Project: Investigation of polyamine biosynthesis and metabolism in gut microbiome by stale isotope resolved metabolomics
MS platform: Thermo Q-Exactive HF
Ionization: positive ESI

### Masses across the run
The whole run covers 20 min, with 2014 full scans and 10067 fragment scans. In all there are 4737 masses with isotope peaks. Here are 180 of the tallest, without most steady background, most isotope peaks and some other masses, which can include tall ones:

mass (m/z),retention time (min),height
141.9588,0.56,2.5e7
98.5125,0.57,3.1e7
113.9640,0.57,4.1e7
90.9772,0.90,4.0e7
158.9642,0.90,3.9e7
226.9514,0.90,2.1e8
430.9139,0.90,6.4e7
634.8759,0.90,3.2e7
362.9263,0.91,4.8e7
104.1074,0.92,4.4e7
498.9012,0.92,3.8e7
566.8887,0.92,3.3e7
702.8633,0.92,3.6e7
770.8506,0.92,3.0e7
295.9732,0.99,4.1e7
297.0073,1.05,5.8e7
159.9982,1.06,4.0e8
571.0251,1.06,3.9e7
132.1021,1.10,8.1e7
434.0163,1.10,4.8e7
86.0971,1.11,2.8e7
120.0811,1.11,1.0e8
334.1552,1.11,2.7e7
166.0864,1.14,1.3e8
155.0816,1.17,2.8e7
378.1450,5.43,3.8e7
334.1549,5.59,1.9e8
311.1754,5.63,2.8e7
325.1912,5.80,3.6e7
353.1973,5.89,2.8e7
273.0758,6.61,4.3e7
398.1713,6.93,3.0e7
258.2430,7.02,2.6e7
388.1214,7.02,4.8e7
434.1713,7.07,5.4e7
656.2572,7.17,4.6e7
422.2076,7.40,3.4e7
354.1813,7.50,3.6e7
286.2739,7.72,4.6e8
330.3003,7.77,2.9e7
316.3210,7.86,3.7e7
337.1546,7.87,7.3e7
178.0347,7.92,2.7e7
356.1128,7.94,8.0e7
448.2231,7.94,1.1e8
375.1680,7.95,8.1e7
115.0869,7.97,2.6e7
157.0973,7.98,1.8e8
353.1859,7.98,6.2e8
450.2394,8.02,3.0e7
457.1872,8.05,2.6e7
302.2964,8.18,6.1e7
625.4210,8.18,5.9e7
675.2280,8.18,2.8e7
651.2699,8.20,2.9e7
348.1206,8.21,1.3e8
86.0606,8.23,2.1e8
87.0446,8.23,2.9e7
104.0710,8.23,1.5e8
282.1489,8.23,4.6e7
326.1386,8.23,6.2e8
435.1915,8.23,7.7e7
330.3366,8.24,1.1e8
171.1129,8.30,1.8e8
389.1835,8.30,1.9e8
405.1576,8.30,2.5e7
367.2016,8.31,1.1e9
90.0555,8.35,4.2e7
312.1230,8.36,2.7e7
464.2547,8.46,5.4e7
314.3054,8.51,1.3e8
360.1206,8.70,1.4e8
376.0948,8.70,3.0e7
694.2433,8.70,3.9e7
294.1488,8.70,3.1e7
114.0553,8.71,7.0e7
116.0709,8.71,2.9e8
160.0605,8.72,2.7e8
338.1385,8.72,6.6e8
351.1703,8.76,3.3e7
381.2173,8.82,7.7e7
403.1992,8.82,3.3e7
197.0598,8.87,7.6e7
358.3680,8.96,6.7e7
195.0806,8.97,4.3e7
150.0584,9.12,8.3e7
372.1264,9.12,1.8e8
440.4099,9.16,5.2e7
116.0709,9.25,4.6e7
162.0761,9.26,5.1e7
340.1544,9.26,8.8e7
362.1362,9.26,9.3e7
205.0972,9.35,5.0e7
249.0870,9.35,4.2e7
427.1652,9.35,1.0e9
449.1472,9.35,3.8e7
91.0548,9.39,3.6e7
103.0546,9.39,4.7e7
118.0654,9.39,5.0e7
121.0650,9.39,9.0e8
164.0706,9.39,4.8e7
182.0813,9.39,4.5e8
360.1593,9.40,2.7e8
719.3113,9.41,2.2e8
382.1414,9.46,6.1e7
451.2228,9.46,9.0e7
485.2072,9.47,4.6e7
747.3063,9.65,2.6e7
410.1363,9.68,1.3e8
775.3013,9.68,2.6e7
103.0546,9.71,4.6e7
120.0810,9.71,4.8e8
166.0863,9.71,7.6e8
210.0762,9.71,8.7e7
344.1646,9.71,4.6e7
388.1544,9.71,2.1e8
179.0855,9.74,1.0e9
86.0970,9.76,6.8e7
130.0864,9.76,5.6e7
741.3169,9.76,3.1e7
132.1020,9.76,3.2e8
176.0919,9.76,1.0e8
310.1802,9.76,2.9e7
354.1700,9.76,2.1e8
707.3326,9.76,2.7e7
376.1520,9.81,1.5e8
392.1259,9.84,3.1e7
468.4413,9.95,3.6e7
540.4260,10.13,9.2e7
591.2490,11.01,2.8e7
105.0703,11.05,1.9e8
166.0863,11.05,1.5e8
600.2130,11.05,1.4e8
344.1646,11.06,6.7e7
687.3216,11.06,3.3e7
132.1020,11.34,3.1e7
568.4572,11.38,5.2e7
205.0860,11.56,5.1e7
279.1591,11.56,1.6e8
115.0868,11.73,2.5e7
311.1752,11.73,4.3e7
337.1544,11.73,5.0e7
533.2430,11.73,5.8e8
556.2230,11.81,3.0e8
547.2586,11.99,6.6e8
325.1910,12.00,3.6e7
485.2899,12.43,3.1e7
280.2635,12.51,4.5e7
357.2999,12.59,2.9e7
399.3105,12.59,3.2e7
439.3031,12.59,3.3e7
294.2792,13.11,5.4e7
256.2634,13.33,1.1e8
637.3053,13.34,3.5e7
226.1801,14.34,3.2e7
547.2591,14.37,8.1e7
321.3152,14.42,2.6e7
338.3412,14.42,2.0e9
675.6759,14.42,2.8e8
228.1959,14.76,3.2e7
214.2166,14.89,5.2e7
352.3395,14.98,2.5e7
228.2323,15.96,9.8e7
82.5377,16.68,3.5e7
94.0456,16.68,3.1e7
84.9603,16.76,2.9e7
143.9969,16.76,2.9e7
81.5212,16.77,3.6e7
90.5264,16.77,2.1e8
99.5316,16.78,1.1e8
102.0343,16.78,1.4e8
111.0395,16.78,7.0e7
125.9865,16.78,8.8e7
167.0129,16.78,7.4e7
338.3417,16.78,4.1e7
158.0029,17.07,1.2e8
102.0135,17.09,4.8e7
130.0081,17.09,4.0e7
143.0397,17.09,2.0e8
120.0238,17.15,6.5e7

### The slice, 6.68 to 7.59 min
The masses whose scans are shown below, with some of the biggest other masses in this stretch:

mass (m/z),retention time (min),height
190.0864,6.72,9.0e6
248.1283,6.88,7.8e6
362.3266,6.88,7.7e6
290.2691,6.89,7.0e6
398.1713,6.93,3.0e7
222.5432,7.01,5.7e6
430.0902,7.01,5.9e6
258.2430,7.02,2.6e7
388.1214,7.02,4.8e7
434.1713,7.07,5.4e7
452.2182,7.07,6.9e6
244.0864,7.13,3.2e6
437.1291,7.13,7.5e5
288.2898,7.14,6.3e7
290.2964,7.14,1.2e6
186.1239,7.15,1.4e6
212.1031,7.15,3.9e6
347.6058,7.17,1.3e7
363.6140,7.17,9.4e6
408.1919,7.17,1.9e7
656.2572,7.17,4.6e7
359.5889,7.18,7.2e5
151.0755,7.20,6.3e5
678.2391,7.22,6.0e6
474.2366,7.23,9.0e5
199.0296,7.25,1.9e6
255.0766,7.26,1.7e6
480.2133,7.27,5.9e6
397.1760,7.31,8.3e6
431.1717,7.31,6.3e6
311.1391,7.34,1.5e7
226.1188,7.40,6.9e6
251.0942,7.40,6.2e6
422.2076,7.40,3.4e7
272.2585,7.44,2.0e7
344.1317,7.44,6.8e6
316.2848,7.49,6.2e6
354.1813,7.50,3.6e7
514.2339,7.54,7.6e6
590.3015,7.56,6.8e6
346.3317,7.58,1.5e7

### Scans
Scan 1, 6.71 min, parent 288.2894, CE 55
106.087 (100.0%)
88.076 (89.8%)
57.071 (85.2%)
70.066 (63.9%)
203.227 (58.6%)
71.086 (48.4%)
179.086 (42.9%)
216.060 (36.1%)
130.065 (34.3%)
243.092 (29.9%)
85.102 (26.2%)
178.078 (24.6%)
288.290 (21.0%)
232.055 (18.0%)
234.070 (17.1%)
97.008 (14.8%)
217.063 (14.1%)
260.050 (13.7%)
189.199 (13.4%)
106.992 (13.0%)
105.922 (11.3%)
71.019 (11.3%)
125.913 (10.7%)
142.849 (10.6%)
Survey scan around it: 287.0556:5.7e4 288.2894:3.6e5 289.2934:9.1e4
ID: The ion is C17H38NO2+. (p = 0.95).
Possible structures for C17H34O2 [M+NH4]+ (probability): Methyl hexadecanoate, CCCCCCCCCCCCCCCC(=O)OC: 0.15; FA 17:0, CCCCCCCCCCCCCCCCC(=O)O: 0.10; none of these: 0.75
Peak assignments: 288.290: C17H38NO2+ (precursor); 106.087: C4H12NO2+; 88.076: C4H10NO+; 85.102: C6H13+; 71.086: C5H11+; 70.066: C4H8N+; 57.071: C4H9+

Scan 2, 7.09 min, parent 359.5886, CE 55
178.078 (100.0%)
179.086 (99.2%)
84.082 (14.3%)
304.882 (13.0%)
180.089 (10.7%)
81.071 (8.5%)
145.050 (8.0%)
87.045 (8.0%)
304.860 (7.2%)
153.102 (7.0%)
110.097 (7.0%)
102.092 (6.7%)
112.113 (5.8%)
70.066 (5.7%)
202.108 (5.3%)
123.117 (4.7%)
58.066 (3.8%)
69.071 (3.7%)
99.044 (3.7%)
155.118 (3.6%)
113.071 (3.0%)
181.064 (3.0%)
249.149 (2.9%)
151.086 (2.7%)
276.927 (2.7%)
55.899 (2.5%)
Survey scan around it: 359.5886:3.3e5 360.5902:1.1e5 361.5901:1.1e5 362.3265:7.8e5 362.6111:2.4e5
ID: By mass alone: 112.113 C7H14N+, 110.097 C7H12N+, 102.092 C5H12NO+, 87.045 C4H7O2+, 84.082 C5H10N+, 81.071 C6H9+, 70.066 C4H8N+.

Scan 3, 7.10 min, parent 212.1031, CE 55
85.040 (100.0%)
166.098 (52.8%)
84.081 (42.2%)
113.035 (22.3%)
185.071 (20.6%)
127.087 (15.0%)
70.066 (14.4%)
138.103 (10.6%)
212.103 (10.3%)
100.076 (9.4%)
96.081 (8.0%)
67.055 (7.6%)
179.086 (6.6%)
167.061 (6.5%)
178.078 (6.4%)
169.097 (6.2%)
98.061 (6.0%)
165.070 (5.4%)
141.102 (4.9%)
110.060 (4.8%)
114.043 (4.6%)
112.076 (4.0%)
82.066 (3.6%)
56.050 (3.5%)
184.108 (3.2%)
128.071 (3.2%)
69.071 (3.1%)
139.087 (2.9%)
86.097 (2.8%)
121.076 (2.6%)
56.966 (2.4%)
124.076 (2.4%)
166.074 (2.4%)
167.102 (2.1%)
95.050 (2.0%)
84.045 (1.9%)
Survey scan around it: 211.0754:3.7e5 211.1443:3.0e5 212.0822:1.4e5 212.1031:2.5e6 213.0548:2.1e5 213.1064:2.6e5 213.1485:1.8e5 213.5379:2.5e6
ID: The ion is C9H14N3O3+. (p = 0.98).
Peak assignments: 212.103: C9H14N3O3+ (precursor); 169.097: C8H13N2O2+; 166.098: C8H12N3O+; 141.102: C7H13N2O+; 138.103: C7H12N3+; 127.087: C6H11N2O+; 113.035: C4H5N2O2+; 110.060: C6H8NO+; 100.076: C5H10NO+; 98.061: C5H8NO+; 96.081: C6H10N+; 85.040: C3H5N2O+; 84.081: C5H10N+; 70.066: C4H8N+; 67.055: C5H7+

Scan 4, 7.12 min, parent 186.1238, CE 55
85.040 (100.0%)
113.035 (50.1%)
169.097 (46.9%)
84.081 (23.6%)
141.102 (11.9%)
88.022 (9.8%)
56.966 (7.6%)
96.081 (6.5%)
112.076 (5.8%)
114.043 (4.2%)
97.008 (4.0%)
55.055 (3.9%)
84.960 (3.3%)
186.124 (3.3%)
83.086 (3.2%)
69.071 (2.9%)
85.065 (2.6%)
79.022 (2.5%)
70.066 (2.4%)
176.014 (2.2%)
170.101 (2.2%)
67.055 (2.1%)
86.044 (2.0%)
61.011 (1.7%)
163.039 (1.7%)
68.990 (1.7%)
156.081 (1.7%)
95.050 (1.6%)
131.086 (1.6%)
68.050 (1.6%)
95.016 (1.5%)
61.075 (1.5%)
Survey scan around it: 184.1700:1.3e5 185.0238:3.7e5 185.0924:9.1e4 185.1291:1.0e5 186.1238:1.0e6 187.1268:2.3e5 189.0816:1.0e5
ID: The ion is C8H16N3O2+. (p = 0.99). Class: Carboxylic acids and derivatives.
Possible structures for C8H15N3O2 [M+H]+ (probability): NCCCCC1NC(=O)CNC1=O: 0.34; none of these: 0.66
Peak assignments: 186.124: C8H16N3O2+ (precursor); 169.097: C8H13N2O2+; 141.102: C7H13N2O+; 113.035: C4H5N2O2+; 112.076: C6H10NO+; 96.081: C6H10N+; 85.040: C3H5N2O+; 84.081: C5H10N+

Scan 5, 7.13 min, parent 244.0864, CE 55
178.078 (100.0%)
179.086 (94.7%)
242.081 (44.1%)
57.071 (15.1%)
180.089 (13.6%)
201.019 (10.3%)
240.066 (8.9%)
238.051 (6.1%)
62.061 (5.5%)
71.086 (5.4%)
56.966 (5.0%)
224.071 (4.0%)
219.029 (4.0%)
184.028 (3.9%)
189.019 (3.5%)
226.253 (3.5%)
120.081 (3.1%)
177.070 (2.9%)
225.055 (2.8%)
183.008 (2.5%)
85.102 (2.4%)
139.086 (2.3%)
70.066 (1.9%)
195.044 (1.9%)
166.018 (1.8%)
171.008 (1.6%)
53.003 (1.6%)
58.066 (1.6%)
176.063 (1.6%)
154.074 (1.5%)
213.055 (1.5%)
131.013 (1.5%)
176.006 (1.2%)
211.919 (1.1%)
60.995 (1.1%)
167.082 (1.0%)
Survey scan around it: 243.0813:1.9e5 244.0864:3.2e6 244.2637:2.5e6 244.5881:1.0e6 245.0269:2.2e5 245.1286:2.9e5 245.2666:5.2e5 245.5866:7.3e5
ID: By mass alone: 71.086 C5H11+, 62.061 C2H8NO+. The spectrum may be mixed.

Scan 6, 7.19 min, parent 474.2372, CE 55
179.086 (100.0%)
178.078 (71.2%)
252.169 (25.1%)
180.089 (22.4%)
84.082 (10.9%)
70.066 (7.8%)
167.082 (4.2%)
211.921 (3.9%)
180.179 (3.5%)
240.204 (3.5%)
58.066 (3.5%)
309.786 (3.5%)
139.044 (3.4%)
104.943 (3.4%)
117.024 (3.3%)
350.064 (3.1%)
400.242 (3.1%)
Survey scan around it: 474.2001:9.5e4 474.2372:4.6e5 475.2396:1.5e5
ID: By mass alone: 84.082 C5H10N+, 70.066 C4H8N+.

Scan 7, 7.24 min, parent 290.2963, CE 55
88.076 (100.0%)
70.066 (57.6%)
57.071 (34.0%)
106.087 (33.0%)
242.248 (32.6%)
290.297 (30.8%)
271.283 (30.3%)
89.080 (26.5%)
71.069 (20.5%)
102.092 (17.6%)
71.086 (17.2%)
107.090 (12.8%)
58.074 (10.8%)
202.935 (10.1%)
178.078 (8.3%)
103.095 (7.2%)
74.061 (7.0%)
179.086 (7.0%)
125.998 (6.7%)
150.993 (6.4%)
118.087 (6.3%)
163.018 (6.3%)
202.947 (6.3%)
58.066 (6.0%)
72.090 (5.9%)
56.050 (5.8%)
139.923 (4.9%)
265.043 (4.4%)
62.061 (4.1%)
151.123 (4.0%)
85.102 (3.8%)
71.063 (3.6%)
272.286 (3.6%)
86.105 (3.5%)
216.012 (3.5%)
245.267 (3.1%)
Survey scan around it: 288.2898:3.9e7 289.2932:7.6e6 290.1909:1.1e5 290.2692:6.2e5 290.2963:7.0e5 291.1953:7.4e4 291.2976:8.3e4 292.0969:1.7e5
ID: By mass alone: 88.076 C4H10NO+, 74.061 C3H8NO+, 71.086 C5H11+, 70.066 C4H8N+. The spectrum may be mixed.

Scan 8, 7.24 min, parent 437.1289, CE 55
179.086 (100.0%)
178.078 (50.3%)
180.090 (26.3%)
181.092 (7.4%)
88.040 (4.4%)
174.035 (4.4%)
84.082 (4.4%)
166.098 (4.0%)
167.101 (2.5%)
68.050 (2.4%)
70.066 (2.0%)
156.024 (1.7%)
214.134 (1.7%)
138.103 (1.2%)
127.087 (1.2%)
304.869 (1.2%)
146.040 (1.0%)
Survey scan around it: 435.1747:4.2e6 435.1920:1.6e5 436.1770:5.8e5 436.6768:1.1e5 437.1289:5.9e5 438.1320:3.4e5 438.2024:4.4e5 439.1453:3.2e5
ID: Unassigned.

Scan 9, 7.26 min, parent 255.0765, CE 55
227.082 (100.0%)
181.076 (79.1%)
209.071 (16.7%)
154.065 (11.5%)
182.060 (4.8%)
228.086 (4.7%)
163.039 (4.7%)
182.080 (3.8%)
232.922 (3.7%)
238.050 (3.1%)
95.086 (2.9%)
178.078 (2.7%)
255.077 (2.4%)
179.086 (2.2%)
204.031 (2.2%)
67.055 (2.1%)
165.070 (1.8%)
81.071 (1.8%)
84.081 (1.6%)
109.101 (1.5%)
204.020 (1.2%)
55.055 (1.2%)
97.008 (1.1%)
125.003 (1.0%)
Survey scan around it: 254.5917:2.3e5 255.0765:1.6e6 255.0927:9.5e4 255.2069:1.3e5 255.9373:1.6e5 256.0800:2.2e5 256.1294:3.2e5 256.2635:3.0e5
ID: Likely formula C14H10N2O3 ([M+H]+, ion C14H11N2O3+). (p = 0.98).
Possible structures for C14H10N2O3 [M+H]+ (probability): 9H-Pyrido(3,4-b)indole-3-carboxylic acid, 1-acetyl-, CC(=O)c1nc(C(=O)O)cc2c1[nH]c1ccccc12: 0.15; O=C(O)c1cc2c([nH]c3ccccc32)c(C=CO)n1 (in silico): 0.10; none of these: 0.75
Peak assignments: 255.077: C14H11N2O3+ (precursor); 227.082: C13H11N2O2+; 209.071: C13H9N2O+; 182.060: C12H8NO+; 181.076: C12H9N2+; 163.039: C9H7O3+; 154.065: C11H8N+

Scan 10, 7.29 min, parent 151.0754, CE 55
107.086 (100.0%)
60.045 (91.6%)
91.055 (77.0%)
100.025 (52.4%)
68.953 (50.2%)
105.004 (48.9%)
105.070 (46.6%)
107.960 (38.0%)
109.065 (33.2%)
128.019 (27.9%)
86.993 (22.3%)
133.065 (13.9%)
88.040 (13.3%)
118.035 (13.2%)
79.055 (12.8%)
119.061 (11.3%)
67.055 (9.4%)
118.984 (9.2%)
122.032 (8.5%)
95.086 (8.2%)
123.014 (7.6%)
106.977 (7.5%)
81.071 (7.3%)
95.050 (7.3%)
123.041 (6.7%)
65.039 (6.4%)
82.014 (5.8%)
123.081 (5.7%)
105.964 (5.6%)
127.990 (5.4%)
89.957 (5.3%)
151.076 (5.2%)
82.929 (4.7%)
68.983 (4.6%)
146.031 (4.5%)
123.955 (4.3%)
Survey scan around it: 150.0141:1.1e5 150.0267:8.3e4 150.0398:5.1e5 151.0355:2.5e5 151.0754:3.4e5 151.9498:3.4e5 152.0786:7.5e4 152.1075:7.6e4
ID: The ion is C9H11O2+. Some main peaks are unassigned, so the spectrum may be mixed.

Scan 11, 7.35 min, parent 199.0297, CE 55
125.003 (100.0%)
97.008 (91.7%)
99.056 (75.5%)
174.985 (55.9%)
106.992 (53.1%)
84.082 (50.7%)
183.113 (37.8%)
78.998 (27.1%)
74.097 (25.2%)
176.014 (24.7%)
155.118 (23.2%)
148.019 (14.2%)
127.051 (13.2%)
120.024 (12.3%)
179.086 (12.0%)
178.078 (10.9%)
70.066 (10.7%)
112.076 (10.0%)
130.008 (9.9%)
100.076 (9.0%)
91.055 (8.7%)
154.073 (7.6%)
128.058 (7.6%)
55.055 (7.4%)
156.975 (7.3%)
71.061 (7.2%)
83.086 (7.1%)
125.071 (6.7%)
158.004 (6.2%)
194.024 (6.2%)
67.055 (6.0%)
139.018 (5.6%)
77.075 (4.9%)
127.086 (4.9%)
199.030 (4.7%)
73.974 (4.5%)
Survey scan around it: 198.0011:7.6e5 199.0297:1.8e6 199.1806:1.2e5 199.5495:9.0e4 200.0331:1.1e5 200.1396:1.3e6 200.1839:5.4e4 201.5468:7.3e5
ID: By mass alone: 99.056 C4H7N2O+.

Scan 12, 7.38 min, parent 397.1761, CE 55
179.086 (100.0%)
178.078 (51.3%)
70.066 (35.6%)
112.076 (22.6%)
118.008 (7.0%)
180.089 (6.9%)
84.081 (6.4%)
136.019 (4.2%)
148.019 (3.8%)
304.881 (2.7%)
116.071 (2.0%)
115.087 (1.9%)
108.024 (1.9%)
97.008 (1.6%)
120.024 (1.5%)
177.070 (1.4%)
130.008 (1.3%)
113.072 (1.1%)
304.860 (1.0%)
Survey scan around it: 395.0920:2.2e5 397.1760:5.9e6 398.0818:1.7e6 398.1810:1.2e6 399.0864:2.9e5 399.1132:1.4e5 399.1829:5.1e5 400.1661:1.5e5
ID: [M+H]+ of C22H24N2O5; a weak lead is CC(=O)NCCCC(NC(=O)OCC1c2ccccc2-c2ccccc21)C(=O)O or something close to it. (p = 0.51). Class: Fluorenes.
Possible structures for C22H24N2O5 [M+H]+ (probability): CC(=O)NCCCC(NC(=O)OCC1c2ccccc2-c2ccccc21)C(=O)O: 0.14; CC(=O)NC(CCCNC(=O)OCC1c2ccccc2-c2ccccc21)C(=O)O (in silico): 0.05; none of these: 0.81
Peak assignments: 179.086: C14H11+; 178.078: C14H10+•; 112.076: C6H10NO+; 84.081: C5H10N+; 70.066: C4H8N+

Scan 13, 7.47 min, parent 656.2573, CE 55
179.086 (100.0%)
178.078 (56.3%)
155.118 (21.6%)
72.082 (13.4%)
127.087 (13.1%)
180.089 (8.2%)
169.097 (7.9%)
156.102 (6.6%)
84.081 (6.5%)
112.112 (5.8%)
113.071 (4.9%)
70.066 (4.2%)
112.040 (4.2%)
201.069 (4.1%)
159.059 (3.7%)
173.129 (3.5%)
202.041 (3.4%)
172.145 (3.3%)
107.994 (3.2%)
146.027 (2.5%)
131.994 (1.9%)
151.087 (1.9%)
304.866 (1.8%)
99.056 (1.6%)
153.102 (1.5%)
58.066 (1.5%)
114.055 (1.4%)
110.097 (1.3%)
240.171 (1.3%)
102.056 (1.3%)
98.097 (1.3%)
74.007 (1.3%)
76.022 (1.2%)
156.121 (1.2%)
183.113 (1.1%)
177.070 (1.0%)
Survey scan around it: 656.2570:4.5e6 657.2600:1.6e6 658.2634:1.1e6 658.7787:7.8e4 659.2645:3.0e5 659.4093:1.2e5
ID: By mass alone: 127.087 C6H11N2O+, 112.112 C7H14N+, 84.081 C5H10N+, 72.082 C4H10N+.

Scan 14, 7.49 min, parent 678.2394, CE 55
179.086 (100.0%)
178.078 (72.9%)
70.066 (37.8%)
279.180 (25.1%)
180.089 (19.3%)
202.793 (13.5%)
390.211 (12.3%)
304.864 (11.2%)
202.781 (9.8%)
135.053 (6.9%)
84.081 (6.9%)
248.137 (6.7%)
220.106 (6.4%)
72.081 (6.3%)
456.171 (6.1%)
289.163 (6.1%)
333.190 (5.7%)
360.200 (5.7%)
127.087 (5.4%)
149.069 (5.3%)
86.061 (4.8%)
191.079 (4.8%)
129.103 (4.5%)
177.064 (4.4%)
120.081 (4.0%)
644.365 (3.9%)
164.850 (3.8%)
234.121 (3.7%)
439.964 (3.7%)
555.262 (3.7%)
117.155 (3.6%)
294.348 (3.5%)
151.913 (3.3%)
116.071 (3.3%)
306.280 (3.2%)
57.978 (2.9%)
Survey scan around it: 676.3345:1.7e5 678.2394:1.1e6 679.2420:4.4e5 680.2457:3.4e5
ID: By mass alone: 84.081 C5H10N+, 72.081 C4H10N+, 70.066 C4H8N+.

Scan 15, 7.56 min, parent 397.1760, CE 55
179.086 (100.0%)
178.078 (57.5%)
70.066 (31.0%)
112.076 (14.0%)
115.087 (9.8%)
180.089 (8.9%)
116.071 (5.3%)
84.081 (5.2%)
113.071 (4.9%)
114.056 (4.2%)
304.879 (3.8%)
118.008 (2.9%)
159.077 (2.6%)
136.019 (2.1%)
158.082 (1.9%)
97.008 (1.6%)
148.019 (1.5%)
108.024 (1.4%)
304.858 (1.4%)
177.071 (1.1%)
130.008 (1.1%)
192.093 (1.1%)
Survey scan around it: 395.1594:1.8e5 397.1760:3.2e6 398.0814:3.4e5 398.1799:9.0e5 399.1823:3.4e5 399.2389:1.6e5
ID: [M+H]+ of C22H24N2O5; a weak lead is CC(=O)NCCCC(NC(=O)OCC1c2ccccc2-c2ccccc21)C(=O)O or something close to it. (p = 0.51). Class: Fluorenes.
Possible structures for C22H24N2O5 [M+H]+ (probability): CC(=O)NCCCC(NC(=O)OCC1c2ccccc2-c2ccccc21)C(=O)O: 0.14; CC(=O)NC(CCCNC(=O)OCC1c2ccccc2-c2ccccc21)C(=O)O (in silico): 0.05; none of these: 0.81
Peak assignments: 179.086: C14H11+; 178.078: C14H10+•; 116.071: C5H10NO2+; 115.087: C5H11N2O+; 114.056: C5H8NO2+; 113.071: C5H9N2O+; 112.076: C6H10NO+; 84.081: C5H10N+; 70.066: C4H8N+

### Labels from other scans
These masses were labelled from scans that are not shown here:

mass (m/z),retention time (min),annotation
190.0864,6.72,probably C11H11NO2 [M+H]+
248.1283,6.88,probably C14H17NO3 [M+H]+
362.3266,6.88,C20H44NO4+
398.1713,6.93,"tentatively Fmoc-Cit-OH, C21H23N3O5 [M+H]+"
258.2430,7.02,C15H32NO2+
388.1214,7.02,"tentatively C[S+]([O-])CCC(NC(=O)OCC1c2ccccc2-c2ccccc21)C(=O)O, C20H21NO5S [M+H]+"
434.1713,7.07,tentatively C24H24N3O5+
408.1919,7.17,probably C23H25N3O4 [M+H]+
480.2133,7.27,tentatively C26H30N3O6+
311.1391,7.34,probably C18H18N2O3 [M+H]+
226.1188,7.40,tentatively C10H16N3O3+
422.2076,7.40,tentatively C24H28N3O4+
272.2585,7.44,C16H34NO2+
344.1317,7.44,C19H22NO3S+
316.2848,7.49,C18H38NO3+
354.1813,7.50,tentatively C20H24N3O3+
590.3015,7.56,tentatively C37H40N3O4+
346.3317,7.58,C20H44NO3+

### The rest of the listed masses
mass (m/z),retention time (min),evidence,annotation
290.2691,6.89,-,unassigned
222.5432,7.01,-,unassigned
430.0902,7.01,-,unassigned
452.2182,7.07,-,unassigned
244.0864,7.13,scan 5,unassigned
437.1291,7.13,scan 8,unassigned
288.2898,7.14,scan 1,C17H38NO2+
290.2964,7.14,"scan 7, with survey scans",probably an isotope peak of 288.2898
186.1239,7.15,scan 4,C8H16N3O2+
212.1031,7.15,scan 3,C9H14N3O3+
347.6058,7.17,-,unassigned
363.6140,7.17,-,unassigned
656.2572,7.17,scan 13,unassigned
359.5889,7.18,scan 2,unassigned
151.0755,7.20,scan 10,probably C9H11O2+ (the spectrum may be mixed)
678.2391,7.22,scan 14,unassigned
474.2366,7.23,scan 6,unassigned
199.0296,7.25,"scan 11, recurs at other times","unassigned (perhaps background, or a peak's tail)"
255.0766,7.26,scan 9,probably C14H10N2O3 [M+H]+
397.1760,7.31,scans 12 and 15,"tentatively CC(=O)NCCCC(NC(=O)OCC1c2ccccc2-c2ccccc21)C(=O)O or an isomer, C22H24N2O5 [M+H]+"
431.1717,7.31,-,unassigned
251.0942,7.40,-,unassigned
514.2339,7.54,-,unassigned